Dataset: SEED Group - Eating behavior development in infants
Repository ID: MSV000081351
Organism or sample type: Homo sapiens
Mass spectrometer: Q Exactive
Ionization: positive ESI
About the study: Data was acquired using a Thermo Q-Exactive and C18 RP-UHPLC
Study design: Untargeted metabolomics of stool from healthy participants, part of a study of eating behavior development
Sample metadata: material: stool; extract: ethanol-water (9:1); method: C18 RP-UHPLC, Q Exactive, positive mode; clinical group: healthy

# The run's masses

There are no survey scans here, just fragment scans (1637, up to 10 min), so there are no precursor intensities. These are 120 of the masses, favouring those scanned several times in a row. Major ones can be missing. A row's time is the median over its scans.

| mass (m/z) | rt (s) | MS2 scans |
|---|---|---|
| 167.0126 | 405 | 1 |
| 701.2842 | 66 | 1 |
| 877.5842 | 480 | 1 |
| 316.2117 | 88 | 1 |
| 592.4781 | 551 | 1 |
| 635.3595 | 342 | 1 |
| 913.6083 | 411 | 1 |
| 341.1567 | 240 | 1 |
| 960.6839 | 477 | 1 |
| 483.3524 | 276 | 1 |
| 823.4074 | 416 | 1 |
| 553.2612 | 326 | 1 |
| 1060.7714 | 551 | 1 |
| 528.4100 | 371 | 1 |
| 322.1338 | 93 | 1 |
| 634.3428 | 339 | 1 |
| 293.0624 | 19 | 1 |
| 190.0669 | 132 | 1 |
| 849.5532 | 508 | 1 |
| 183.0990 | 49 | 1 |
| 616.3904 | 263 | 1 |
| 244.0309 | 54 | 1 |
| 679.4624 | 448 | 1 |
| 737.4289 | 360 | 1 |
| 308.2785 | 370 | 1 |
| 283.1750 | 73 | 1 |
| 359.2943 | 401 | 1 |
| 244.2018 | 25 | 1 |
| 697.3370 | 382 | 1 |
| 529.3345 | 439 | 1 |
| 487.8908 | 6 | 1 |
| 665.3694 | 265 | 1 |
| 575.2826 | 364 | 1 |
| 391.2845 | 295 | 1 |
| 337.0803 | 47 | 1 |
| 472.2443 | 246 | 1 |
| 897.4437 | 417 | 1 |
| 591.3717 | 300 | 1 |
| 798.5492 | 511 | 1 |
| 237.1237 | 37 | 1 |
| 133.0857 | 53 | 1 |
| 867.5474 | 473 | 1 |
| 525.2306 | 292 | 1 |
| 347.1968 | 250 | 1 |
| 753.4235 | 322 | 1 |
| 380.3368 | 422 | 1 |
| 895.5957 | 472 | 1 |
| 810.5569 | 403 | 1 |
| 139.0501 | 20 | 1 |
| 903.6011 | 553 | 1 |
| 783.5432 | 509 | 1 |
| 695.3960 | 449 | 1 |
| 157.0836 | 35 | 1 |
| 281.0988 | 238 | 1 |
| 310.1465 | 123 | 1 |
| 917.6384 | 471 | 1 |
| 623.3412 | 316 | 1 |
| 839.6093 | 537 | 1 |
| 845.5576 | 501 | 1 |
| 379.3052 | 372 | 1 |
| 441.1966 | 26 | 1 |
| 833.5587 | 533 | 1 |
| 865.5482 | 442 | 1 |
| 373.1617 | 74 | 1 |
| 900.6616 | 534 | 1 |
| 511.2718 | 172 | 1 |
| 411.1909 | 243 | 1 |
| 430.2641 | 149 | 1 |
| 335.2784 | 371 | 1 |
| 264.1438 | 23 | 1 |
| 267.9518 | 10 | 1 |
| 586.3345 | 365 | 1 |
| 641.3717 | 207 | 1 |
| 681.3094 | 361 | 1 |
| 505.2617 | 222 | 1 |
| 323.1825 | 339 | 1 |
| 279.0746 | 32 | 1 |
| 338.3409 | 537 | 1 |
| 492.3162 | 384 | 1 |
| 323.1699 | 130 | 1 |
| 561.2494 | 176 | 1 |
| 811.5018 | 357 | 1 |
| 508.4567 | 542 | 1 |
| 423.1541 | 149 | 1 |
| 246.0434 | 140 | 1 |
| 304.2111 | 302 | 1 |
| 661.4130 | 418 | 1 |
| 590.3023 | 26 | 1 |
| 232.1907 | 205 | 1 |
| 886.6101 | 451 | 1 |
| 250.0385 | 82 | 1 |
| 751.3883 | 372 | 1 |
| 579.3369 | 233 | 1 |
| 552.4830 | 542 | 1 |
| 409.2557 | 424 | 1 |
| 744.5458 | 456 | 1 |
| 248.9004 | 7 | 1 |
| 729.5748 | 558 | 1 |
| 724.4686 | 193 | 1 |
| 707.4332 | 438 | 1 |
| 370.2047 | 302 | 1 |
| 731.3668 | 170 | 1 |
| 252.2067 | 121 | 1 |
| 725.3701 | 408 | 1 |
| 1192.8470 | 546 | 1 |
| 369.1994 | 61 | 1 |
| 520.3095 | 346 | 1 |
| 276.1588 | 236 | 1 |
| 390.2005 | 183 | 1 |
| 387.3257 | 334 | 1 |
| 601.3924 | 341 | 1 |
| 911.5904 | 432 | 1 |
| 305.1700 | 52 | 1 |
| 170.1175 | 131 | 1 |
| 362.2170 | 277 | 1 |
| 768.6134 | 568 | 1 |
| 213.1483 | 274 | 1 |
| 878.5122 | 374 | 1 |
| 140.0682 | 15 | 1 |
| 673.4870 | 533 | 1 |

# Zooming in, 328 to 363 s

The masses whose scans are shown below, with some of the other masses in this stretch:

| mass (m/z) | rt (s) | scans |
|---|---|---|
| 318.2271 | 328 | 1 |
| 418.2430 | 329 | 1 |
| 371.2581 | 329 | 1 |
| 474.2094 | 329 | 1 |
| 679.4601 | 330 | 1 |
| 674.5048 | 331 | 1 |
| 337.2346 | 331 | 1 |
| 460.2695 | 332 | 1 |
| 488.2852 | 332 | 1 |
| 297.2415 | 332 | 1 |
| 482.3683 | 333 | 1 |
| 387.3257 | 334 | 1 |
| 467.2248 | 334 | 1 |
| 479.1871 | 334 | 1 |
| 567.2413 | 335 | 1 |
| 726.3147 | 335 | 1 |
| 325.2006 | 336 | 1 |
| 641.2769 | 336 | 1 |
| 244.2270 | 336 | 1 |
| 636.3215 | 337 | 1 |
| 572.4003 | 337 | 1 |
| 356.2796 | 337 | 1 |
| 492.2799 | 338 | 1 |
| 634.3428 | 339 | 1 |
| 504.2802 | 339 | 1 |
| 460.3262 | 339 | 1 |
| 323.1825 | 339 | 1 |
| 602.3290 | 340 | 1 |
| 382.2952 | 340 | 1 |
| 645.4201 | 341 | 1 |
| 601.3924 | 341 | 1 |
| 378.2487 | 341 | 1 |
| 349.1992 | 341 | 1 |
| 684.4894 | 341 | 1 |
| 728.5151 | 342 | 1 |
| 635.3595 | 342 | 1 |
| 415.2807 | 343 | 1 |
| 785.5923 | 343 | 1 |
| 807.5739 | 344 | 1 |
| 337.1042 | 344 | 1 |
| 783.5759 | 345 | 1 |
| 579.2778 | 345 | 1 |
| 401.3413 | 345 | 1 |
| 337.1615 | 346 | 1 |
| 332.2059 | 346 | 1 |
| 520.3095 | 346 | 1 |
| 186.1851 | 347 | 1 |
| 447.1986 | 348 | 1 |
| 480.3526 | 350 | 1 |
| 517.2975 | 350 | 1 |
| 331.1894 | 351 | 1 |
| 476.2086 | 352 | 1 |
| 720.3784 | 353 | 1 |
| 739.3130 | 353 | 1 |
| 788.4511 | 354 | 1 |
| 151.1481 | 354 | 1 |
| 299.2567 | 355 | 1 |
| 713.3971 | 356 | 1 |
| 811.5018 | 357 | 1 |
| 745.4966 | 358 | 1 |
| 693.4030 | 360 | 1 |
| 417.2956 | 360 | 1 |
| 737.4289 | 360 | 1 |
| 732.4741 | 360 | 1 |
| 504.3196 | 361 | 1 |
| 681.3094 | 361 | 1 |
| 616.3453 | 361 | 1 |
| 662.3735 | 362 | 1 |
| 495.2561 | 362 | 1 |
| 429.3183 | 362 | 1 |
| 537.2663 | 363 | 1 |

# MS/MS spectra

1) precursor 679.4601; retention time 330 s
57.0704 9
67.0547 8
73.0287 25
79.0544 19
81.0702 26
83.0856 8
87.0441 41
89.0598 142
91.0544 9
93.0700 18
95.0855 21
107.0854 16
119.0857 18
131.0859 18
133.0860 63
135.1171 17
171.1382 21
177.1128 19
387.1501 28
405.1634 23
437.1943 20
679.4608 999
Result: [M+Na]+ of C33H68O12; best candidate, uncertain: PPG (11), CC(O)COC(C)COC(C)COC(C)COC(C)COC(C)COC(C)COC(C)COC(C)COC(C)COC(C)CO. This ion alone may not settle the call.
Peaks: 679.4608 C33H68NaO12+ precursor; 177.1128 C8H17O4+; 171.1382 C10H19O2+; 135.1171 C10H15+; 131.0859 C10H11+; 119.0857 C9H11+; 107.0854 C8H11+; 95.0855 C7H11+; 93.0700 C7H9+; 91.0544 C7H7+; 89.0598 C4H9O2+; 87.0441 C4H7O2+; 83.0856 C6H11+; 81.0702 C6H9+; 79.0544 C6H7+; 73.0287 C3H5O2+; 67.0547 C5H7+; 57.0704 C4H9+

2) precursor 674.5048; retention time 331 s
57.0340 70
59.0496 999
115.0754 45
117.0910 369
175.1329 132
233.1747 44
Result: Comes out with scan 1, and the two masses fit one molecule, C33H68O12, as [M+Na]+ there and [M+NH4]+ here. C33H68O12, seen as [M+NH4]+; assigned to PPG (11), CC(O)COC(C)COC(C)COC(C)COC(C)COC(C)COC(C)COC(C)COC(C)COC(C)COC(C)CO. Class: Organooxygen compounds.
Peaks: 233.1747 C12H25O4+; 175.1329 C9H19O3+; 117.0910 C6H13O2+; 115.0754 C6H11O2+; 59.0496 C3H7O+; 57.0340 C3H5O+
Possible structures for C33H68O12 [M+NH4]+ (probability): PPG (11), CC(O)COC(C)COC(C)COC(C)COC(C)COC(C)COC(C)COC(C)COC(C)COC(C)COC(C)CO (94%); other (6%)

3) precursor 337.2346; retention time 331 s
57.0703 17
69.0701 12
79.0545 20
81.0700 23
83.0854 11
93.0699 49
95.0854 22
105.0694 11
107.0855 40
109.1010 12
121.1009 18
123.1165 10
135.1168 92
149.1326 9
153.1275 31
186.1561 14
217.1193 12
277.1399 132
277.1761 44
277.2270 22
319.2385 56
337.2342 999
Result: C18H34NaO4+; most likely C18H34O4 as [M+Na]+. No structure assigned. This scan alone may not settle the call.
Peaks: 337.2342 C18H34NaO4+ precursor; 153.1275 C10H17O+; 149.1326 C11H17+; 135.1168 C10H15+; 123.1165 C9H15+; 121.1009 C9H13+; 109.1010 C8H13+; 107.0855 C8H11+; 105.0694 C8H9+; 95.0854 C7H11+; 93.0699 C7H9+; 83.0854 C6H11+; 81.0700 C6H9+; 79.0545 C6H7+; 69.0701 C5H9+; 57.0703 C4H9+

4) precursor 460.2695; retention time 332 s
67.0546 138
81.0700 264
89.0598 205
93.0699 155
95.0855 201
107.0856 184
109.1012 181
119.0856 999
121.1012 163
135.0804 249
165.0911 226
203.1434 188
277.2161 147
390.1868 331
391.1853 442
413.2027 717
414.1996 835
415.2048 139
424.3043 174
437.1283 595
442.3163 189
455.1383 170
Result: Best ion formula, uncertain: C26H38NO6+.

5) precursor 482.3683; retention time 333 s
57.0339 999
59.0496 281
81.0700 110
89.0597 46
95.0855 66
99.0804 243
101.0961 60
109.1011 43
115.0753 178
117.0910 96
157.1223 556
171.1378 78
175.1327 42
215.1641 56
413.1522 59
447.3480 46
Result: C24H52NO8+; most likely C24H48O8 as [M+NH4]+. No structure assigned.
Peaks: 215.1641 C12H23O3+; 175.1327 C9H19O3+; 171.1378 C10H19O2+; 157.1223 C9H17O2+; 117.0910 C6H13O2+; 115.0753 C6H11O2+; 109.1011 C8H13+; 101.0961 C6H13O+; 99.0804 C6H11O+; 95.0855 C7H11+; 89.0597 C4H9O2+; 81.0700 C6H9+; 59.0496 C3H7O+; 57.0339 C3H5O+
Possible structures for C24H48O8 [M+NH4]+ (probability): C=CCOCC(C)OCC(C)OCC(C)OCC(C)OCC(C)OCC(C)OCC(C)O (in silico) (10%); 1,5,9,13,17,21,25,29-octaoxacyclodotriacontane, C1COCCCOCCCOCCCOCCCOCCCOCCCOCCCOC1 (8%); other (82%)

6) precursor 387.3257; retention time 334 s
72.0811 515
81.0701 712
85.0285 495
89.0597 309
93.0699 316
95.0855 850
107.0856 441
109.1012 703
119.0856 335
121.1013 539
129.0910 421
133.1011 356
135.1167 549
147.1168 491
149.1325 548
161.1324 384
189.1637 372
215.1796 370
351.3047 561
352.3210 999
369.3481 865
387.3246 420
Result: Best ion formula, uncertain: C26H43O2+.
Peaks: 387.3246 C26H43O2+ precursor; 351.3047 C26H39+ (2 H2O lost); 215.1796 C16H23+; 189.1637 C14H21+; 161.1324 C12H17+; 149.1325 C11H17+; 147.1168 C11H15+; 135.1167 C10H15+; 129.0910 C7H13O2+; 121.1013 C9H13+; 119.0856 C9H11+; 109.1012 C8H13+; 107.0856 C8H11+; 95.0855 C7H11+; 93.0699 C7H9+; 85.0285 C4H5O2+; 81.0701 C6H9+

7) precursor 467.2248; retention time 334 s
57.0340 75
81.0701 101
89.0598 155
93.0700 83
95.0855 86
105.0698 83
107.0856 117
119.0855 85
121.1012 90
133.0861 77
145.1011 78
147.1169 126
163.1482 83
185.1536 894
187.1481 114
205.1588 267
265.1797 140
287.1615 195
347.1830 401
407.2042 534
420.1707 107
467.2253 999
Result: C22H36NaO9+; most likely C22H36O9 as [M+Na]+. No structure assigned.
Peaks: 467.2253 C22H36NaO9+ precursor; 407.2042 C20H32NaO7+ (C2H4O2 lost); 347.1830 C18H28NaO5+; 287.1615 C16H24NaO3+; 265.1797 C16H25O3+; 205.1588 C14H21O+; 187.1481 C14H19+; 185.1536 C11H21O2+; 163.1482 C12H19+; 147.1169 C11H15+; 145.1011 C11H13+; 121.1012 C9H13+; 119.0855 C9H11+; 107.0856 C8H11+; 105.0698 C8H9+; 95.0855 C7H11+; 93.0700 C7H9+; 89.0598 C4H9O2+; 81.0701 C6H9+; 57.0340 C3H5O+

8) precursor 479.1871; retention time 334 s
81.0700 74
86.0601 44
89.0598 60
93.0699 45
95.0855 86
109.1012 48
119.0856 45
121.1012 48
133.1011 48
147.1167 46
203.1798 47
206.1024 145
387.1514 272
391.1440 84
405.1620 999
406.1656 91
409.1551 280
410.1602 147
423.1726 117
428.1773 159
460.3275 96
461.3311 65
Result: Fragments with one fitting formula: 95.0855 C7H11+, 89.0598 C4H9O2+, 81.0700 C6H9+.

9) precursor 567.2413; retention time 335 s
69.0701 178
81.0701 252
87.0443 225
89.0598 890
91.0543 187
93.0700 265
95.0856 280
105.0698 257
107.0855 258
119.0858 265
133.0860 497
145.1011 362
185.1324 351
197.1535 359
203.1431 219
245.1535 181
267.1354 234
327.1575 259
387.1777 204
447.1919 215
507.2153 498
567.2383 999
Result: Best ion formula, uncertain: C26H40NaO12+.
Peaks: 567.2383 C26H40NaO12+ precursor; 387.1777 C20H28NaO6+; 327.1575 C18H24NaO4+; 267.1354 C16H20NaO2+; 245.1535 C16H21O2+; 203.1431 C14H19O+; 197.1535 C12H21O2+; 185.1324 C14H17+; 145.1011 C11H13+; 119.0858 C9H11+; 107.0855 C8H11+; 105.0698 C8H9+; 95.0856 C7H11+; 93.0700 C7H9+; 91.0543 C7H7+; 89.0598 C4H9O2+; 87.0443 C4H7O2+; 81.0701 C6H9+; 69.0701 C5H9+

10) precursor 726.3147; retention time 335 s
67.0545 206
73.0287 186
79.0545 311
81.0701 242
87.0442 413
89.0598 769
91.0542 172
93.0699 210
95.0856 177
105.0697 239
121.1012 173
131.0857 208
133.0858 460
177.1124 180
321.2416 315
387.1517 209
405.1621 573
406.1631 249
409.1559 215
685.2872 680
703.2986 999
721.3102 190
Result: Fragments with one fitting formula: 131.0857 C10H11+, 121.1012 C9H13+, 105.0697 C8H9+, 95.0856 C7H11+, 93.0699 C7H9+, 91.0542 C7H7+, 89.0598 C4H9O2+, 87.0442 C4H7O2+, 81.0701 C6H9+, 79.0545 C6H7+, 73.0287 C3H5O2+, 67.0545 C5H7+.

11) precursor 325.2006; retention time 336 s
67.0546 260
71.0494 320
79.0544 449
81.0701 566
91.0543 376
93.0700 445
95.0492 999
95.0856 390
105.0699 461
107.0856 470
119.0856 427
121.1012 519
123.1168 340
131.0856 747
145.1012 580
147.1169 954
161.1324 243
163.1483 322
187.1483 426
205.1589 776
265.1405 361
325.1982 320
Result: C18H29O5+; most likely C18H28O5 as [M+H]+. No structure assigned. This scan alone may not settle the call.
Peaks: 325.1982 C18H29O5+ precursor; 205.1589 C14H21O+; 187.1483 C14H19+; 163.1483 C12H19+; 161.1324 C12H17+; 147.1169 C11H15+; 145.1012 C11H13+; 131.0856 C10H11+; 123.1168 C9H15+; 121.1012 C9H13+; 119.0856 C9H11+; 107.0856 C8H11+; 105.0699 C8H9+; 95.0856 C7H11+; 95.0492 C6H7O+; 93.0700 C7H9+; 91.0543 C7H7+; 81.0701 C6H9+; 79.0544 C6H7+; 71.0494 C4H7O+; 67.0546 C5H7+

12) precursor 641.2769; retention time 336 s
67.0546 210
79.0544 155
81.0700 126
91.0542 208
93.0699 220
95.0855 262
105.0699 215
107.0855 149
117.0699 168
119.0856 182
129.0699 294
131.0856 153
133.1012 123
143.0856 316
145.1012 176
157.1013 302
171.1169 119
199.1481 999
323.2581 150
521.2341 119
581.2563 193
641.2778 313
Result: Mass differences fit C2H4O2 to 581.2563. Fragments with one fitting formula: 171.1169 C13H15+, 157.1013 C12H13+, 145.1012 C11H13+, 143.0856 C11H11+, 131.0856 C10H11+, 129.0699 C10H9+, 119.0856 C9H11+, 117.0699 C9H9+, 107.0855 C8H11+, 105.0699 C8H9+, 95.0855 C7H11+, 93.0699 C7H9+, 91.0542 C7H7+, 81.0700 C6H9+, 79.0544 C6H7+, 67.0546 C5H7+. Ranked ion formulas (unconfirmed): C26H45N2O16+ 0.38; C29H46NaO14+ 0.10.

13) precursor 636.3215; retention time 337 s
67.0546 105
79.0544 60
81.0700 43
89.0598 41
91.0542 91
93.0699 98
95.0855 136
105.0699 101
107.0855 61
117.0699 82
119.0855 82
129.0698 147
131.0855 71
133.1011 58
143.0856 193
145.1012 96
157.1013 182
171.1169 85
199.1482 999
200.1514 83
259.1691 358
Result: Ranked ion formulas (unconfirmed): C29H50NO14+ 0.72. If right, neutral C29H46O14, [M+NH4]+. Assuming C29H50NO14+: assigned product ions: 259.1691 C17H23O2+, 199.1482 C15H19+, 171.1169 C13H15+, 157.1013 C12H13+, 145.1012 C11H13+, 143.0856 C11H11+, 131.0855 C10H11+, 129.0698 C10H9+, 119.0855 C9H11+, 117.0699 C9H9+, 107.0855 C8H11+, 105.0699 C8H9+, 95.0855 C7H11+, 93.0699 C7H9+, 91.0542 C7H7+, 89.0598 C4H9O2+, 81.0700 C6H9+, 79.0544 C6H7+, 67.0546 C5H7+.

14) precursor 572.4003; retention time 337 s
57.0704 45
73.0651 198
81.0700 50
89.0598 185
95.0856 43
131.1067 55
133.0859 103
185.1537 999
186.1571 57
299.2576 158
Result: [M+NH4]+ of C27H54O11; best candidate, uncertain: CCCCCCCCC(=O)OCCOCCOCCOCCOCCOCCOCCOCCOCCO. Class: Fatty Acyls.
Peaks: 299.2576 C18H35O3+; 185.1537 C11H21O2+; 131.1067 C7H15O2+; 95.0856 C7H11+; 89.0598 C4H9O2+; 81.0700 C6H9+; 73.0651 C4H9O+; 57.0704 C4H9+
Possible structures for C27H54O11 [M+NH4]+ (probability): CCCCCCCCC(=O)OCCOCCOCCOCCOCCOCCOCCOCCOCCO (62%); other (38%)

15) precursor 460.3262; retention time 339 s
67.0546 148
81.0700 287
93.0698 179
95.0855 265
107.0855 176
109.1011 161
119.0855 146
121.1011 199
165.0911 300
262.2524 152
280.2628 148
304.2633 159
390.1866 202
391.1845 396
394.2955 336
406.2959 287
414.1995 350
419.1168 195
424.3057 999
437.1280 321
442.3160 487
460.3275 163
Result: Composition C24H46NO7+; not identified further.
Peaks: 460.3275 C24H46NO7+ precursor; 442.3160 C24H44NO6+ (H2O lost); 424.3057 C24H42NO5+ (2 H2O lost); 406.2959 C24H40NO4+ (3 H2O lost); 394.2955 C23H40NO4+; 280.2628 C18H34NO+; 262.2524 C18H32N+; 165.0911 C10H13O2+; 121.1011 C9H13+; 119.0855 C9H11+; 109.1011 C8H13+; 107.0855 C8H11+; 95.0855 C7H11+; 93.0698 C7H9+; 81.0700 C6H9+; 67.0546 C5H7+

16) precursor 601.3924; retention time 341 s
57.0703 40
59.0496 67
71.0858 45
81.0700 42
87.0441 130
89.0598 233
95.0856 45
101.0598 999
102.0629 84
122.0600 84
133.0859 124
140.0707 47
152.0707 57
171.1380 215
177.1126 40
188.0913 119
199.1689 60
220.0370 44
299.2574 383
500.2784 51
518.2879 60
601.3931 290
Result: Fragments with one fitting formula: 171.1380 C10H19O2+, 152.0707 C8H10NO2+, 122.0600 C7H8NO+, 101.0598 C5H9O2+, 89.0598 C4H9O2+, 87.0441 C4H7O2+, 59.0496 C3H7O+.

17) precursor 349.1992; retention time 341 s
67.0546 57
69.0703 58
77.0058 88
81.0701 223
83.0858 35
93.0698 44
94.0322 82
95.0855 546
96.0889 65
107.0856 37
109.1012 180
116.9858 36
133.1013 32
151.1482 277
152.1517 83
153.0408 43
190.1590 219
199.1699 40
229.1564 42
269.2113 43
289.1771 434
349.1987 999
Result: Mass differences fit C2H4O2 to 289.1771. Fragments with one fitting formula: 151.1482 C11H19+, 109.1012 C8H13+, 107.0856 C8H11+, 95.0855 C7H11+, 93.0698 C7H9+, 83.0858 C6H11+, 81.0701 C6H9+, 69.0703 C5H9+, 67.0546 C5H7+.

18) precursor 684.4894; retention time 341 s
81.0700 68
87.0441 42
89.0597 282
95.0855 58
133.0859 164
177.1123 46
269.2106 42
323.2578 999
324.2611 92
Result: Fragments with one fitting formula: 95.0855 C7H11+, 89.0597 C4H9O2+, 81.0700 C6H9+.

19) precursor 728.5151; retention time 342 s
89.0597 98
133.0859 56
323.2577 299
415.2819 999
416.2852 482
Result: Best ion formula, uncertain: C36H74NO13+. This ion alone may not settle the call. Much of the strong signal is not assigned to this ion.

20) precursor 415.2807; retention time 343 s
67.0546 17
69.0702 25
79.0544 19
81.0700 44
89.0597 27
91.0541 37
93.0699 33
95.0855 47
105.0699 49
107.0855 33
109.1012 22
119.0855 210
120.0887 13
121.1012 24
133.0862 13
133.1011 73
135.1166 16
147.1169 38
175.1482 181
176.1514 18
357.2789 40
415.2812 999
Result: Composition C24H40NaO4+; not identified further.
Peaks: 415.2812 C24H40NaO4+ precursor; 357.2789 C24H37O2+; 175.1482 C13H19+; 147.1169 C11H15+; 135.1166 C10H15+; 121.1012 C9H13+; 119.0855 C9H11+; 109.1012 C8H13+; 107.0855 C8H11+; 105.0699 C8H9+; 95.0855 C7H11+; 93.0699 C7H9+; 91.0541 C7H7+; 81.0700 C6H9+; 79.0544 C6H7+; 69.0702 C5H9+; 67.0546 C5H7+

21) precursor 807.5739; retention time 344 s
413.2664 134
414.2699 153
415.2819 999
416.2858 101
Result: Composition C48H80NaO8+; not identified further. Class: Steroids and steroid derivatives.
Peaks: 415.2819 C24H40NaO4+; 413.2664 C24H38NaO4+

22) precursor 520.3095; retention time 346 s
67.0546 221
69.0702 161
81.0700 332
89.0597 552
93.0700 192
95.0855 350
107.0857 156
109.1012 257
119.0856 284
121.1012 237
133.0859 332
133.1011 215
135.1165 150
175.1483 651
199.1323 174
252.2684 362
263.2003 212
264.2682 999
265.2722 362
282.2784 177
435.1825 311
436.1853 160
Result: Composition C23H47NNaO10+; not identified further. This ion alone may not settle the call.
Peaks: 282.2784 C18H36NO+; 264.2682 C18H34N+; 263.2003 C17H27O2+; 252.2684 C17H34N+; 199.1323 C11H19O3+; 175.1483 C13H19+; 135.1165 C10H15+; 121.1012 C9H13+; 119.0856 C9H11+; 109.1012 C8H13+; 107.0857 C8H11+; 95.0855 C7H11+; 93.0700 C7H9+; 89.0597 C4H9O2+; 81.0700 C6H9+; 69.0702 C5H9+; 67.0546 C5H7+

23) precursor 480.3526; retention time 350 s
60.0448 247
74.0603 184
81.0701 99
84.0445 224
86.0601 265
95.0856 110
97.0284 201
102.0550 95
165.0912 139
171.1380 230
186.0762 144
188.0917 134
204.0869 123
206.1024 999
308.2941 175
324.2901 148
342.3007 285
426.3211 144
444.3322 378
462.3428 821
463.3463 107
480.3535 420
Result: Composition C24H50NO8+; not identified further.
Peaks: 480.3535 C24H50NO8+ precursor; 462.3428 C24H48NO7+ (H2O lost); 444.3322 C24H46NO6+ (2 H2O lost); 426.3211 C24H44NO5+ (3 H2O lost); 342.3007 C20H40NO3+; 206.1024 C8H16NO5+; 204.0869 C8H14NO5+; 188.0917 C8H14NO4+; 186.0762 C8H12NO4+; 171.1380 C10H19O2+; 165.0912 C10H13O2+; 102.0550 C4H8NO2+; 97.0284 C5H5O2+; 95.0856 C7H11+; 86.0601 C4H8NO+; 84.0445 C4H6NO+; 81.0701 C6H9+; 74.0603 C3H8NO+; 60.0448 C2H6NO+

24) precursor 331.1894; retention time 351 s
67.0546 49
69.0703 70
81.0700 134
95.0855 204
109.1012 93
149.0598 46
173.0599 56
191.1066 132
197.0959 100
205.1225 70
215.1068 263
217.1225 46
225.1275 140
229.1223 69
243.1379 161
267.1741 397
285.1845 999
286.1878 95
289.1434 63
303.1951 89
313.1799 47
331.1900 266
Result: C20H26O4, [M+H]+: carnosol or an isomer (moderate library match). CC(C)c1cc2c(c(O)c1O)C13CCCC(C)(C)C1CC2OC3=O. Class: Lipids and lipid-like molecules / Prenol lipids.
Peaks: 331.1900 C20H27O4+ precursor; 313.1799 C20H25O3+ (H2O lost); 303.1951 C19H27O3+ (CO lost); 289.1434 C17H21O4+ (C3H6 lost); 285.1845 C19H25O2+ (CH2O2 lost); 267.1741 C19H23O+ (CH2O2 + H2O lost); 243.1379 C16H19O2+ (C4H8O2 lost); 229.1223 C15H17O2+; 225.1275 C16H17O+; 217.1225 C14H17O2+; 215.1068 C14H15O2+; 205.1225 C13H17O2+; 197.0959 C14H13O+; 191.1066 C12H15O2+; 173.0599 C11H9O2+

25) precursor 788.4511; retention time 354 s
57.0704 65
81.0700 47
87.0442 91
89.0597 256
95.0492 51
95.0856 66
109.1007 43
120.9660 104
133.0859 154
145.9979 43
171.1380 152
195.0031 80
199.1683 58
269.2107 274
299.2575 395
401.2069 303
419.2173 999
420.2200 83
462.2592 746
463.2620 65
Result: Fragments with one fitting formula: 171.1380 C10H19O2+, 95.0856 C7H11+, 95.0492 C6H7O+, 89.0597 C4H9O2+, 87.0442 C4H7O2+, 57.0704 C4H9+.

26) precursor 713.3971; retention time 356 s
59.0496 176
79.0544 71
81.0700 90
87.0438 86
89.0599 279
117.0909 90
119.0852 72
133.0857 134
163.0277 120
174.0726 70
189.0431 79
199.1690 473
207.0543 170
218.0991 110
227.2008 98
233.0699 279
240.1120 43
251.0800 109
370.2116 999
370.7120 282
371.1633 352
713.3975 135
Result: Fragments with one fitting formula: 119.0852 C9H11+, 117.0909 C6H13O2+, 89.0599 C4H9O2+, 87.0438 C4H7O2+, 81.0700 C6H9+, 79.0544 C6H7+, 59.0496 C3H7O+.

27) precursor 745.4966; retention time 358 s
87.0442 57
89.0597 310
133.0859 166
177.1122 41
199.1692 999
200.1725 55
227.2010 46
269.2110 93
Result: [M+H]+ of C36H72O15; best candidate, uncertain: CCCCCCCCCC(=O)OCCOCCOCCOCCOCCOCCOCCOCCOCCOCCOCCOCCOCCO. Class: Fatty Acyls.
Peaks: 269.2110 C16H29O3+; 227.2010 C14H27O2+; 199.1692 C12H23O2+; 177.1122 C8H17O4+; 89.0597 C4H9O2+; 87.0442 C4H7O2+
Possible structures for C36H72O15 [M+H]+ (probability): CCCCCCCCCC(=O)OCCOCCOCCOCCOCCOCCOCCOCCOCCOCCOCCOCCOCCO (65%); other (35%)

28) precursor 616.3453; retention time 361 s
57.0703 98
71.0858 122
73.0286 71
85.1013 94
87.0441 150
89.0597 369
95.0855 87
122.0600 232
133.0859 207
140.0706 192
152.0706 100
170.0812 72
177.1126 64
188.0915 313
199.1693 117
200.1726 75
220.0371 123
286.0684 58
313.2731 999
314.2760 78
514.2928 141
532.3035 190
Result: C27H55NO12P+; most likely C27H54NO12P as [M+H]+. No structure assigned. Class: Glycerophospholipids.
Peaks: 532.3035 C26H47NO8P+; 514.2928 C26H45NO7P+; 313.2731 C19H37O3+; 286.0684 C8H17NO8P+; 220.0371 C7H11NO5P+; 199.1693 C12H23O2+; 188.0915 C8H14NO4+; 177.1126 C8H17O4+; 170.0812 C8H12NO3+; 152.0706 C8H10NO2+; 140.0706 C7H10NO2+; 122.0600 C7H8NO+; 95.0855 C7H11+; 89.0597 C4H9O2+; 87.0441 C4H7O2+; 85.1013 C6H13+; 73.0286 C3H5O2+; 71.0858 C5H11+; 57.0703 C4H9+
Possible structures for C27H54NO12P [M+H]+ (probability): CCCCCCCCCCCCCCCC(=O)OCC(O)COP(=O)(O)OCCNCC1(O)OCC(O)C(O)C1O (23%); CCCCCCCCCCCCCCCC(=O)OC(CO)COP(=O)(O)OCCNCC1(O)OCC(O)C(O)C1O (9%); other (68%)

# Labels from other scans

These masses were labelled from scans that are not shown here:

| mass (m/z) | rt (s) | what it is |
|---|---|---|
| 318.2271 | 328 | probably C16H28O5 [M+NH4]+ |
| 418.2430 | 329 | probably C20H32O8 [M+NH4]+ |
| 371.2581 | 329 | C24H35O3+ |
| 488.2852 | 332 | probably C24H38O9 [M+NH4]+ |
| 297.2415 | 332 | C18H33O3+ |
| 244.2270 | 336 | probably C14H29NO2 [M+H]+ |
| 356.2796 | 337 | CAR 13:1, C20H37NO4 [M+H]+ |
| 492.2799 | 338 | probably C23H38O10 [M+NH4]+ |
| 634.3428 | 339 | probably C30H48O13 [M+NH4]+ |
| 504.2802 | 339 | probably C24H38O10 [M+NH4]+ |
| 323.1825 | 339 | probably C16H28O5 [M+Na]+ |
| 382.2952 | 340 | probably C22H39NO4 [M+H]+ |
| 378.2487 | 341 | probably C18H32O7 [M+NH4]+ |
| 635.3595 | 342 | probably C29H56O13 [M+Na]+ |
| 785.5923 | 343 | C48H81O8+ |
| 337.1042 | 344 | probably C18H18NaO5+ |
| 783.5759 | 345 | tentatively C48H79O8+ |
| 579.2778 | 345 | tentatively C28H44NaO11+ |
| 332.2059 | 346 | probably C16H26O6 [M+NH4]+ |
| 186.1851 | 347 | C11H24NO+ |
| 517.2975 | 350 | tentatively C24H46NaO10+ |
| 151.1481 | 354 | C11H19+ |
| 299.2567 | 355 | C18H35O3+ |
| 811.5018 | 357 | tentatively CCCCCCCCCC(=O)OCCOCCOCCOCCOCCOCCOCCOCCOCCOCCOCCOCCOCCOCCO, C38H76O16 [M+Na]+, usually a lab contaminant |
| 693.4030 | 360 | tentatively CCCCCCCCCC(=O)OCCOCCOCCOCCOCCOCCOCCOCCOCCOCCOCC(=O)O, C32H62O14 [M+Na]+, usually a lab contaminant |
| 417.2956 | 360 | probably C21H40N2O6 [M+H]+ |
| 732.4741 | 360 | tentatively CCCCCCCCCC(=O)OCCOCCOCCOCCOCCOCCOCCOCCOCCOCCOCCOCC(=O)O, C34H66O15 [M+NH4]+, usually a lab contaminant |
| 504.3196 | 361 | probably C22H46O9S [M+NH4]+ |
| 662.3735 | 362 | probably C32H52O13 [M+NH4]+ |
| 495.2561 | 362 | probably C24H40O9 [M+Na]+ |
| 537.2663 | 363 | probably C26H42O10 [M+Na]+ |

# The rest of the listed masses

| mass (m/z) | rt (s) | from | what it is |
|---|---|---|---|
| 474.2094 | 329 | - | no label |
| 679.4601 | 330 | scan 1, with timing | probably [M+Na]+ of the molecule that gives 674.5048 (PPG (11)), usually a lab contaminant |
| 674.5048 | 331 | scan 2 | PPG (11), C33H68O12 [M+NH4]+, usually a lab contaminant |
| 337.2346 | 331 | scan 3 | probably C18H34O4 [M+Na]+ |
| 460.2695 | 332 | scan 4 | tentatively C26H38NO6+ |
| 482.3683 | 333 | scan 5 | probably C24H48O8 [M+NH4]+ |
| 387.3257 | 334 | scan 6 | tentatively C26H43O2+ |
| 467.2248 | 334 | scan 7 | probably C22H36O9 [M+Na]+ |
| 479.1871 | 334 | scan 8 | no label |
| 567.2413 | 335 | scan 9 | tentatively C26H40NaO12+ |
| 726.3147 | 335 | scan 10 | no label |
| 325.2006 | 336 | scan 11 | probably C18H28O5 [M+H]+ |
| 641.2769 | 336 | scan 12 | no label |
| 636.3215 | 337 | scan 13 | no label |
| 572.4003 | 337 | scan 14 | tentatively CCCCCCCCC(=O)OCCOCCOCCOCCOCCOCCOCCOCCOCCO, C27H54O11 [M+NH4]+, usually a lab contaminant |
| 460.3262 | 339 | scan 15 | C24H46NO7+ |
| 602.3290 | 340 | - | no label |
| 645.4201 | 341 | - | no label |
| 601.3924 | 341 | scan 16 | no label |
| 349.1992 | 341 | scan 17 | no label |
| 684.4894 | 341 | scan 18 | no label |
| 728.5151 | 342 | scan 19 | tentatively C36H74NO13+ (the spectrum may be mixed) |
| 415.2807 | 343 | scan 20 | C24H40NaO4+ |
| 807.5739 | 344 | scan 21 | C48H80NaO8+ |
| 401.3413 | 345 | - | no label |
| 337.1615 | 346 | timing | probably [M+Na]+ of the molecule that gives 332.2059 (C16H26O6) |
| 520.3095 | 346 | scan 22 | probably C23H47NNaO10+ |
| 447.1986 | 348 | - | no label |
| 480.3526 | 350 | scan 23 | C24H50NO8+ |
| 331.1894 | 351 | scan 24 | tentatively carnosol or an isomer, C20H26O4 [M+H]+ |
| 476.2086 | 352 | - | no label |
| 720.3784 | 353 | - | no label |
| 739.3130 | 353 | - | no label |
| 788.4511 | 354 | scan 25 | no label |
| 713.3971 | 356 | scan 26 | no label |
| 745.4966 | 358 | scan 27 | tentatively CCCCCCCCCC(=O)OCCOCCOCCOCCOCCOCCOCCOCCOCCOCCOCCOCCOCCO, C36H72O15 [M+H]+, usually a lab contaminant |
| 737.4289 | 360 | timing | probably [M+Na]+ of the molecule that gives 732.4741 (C34H66O15), usually a lab contaminant |
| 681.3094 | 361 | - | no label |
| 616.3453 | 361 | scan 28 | probably C27H54NO12P [M+H]+ |
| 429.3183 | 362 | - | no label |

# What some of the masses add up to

- At 331 s, 2 masses probably come from one molecule, PPG (11) (C33H68O12), usually a lab contaminant: 674.5048 [M+NH4]+ and 679.4601 [M+Na]+.
- At 346 s, 2 masses probably come from one molecule, C16H26O6: 332.2059 [M+NH4]+ and 337.1615 [M+Na]+.
- At 360 s, 2 masses probably come from one molecule, tentatively CCCCCCCCCC(=O)OCCOCCOCCOCCOCCOCCOCCOCCOCCOCCOCCOCC(=O)O (C34H66O15), usually a lab contaminant: 732.4741 [M+NH4]+ and 737.4289 [M+Na]+.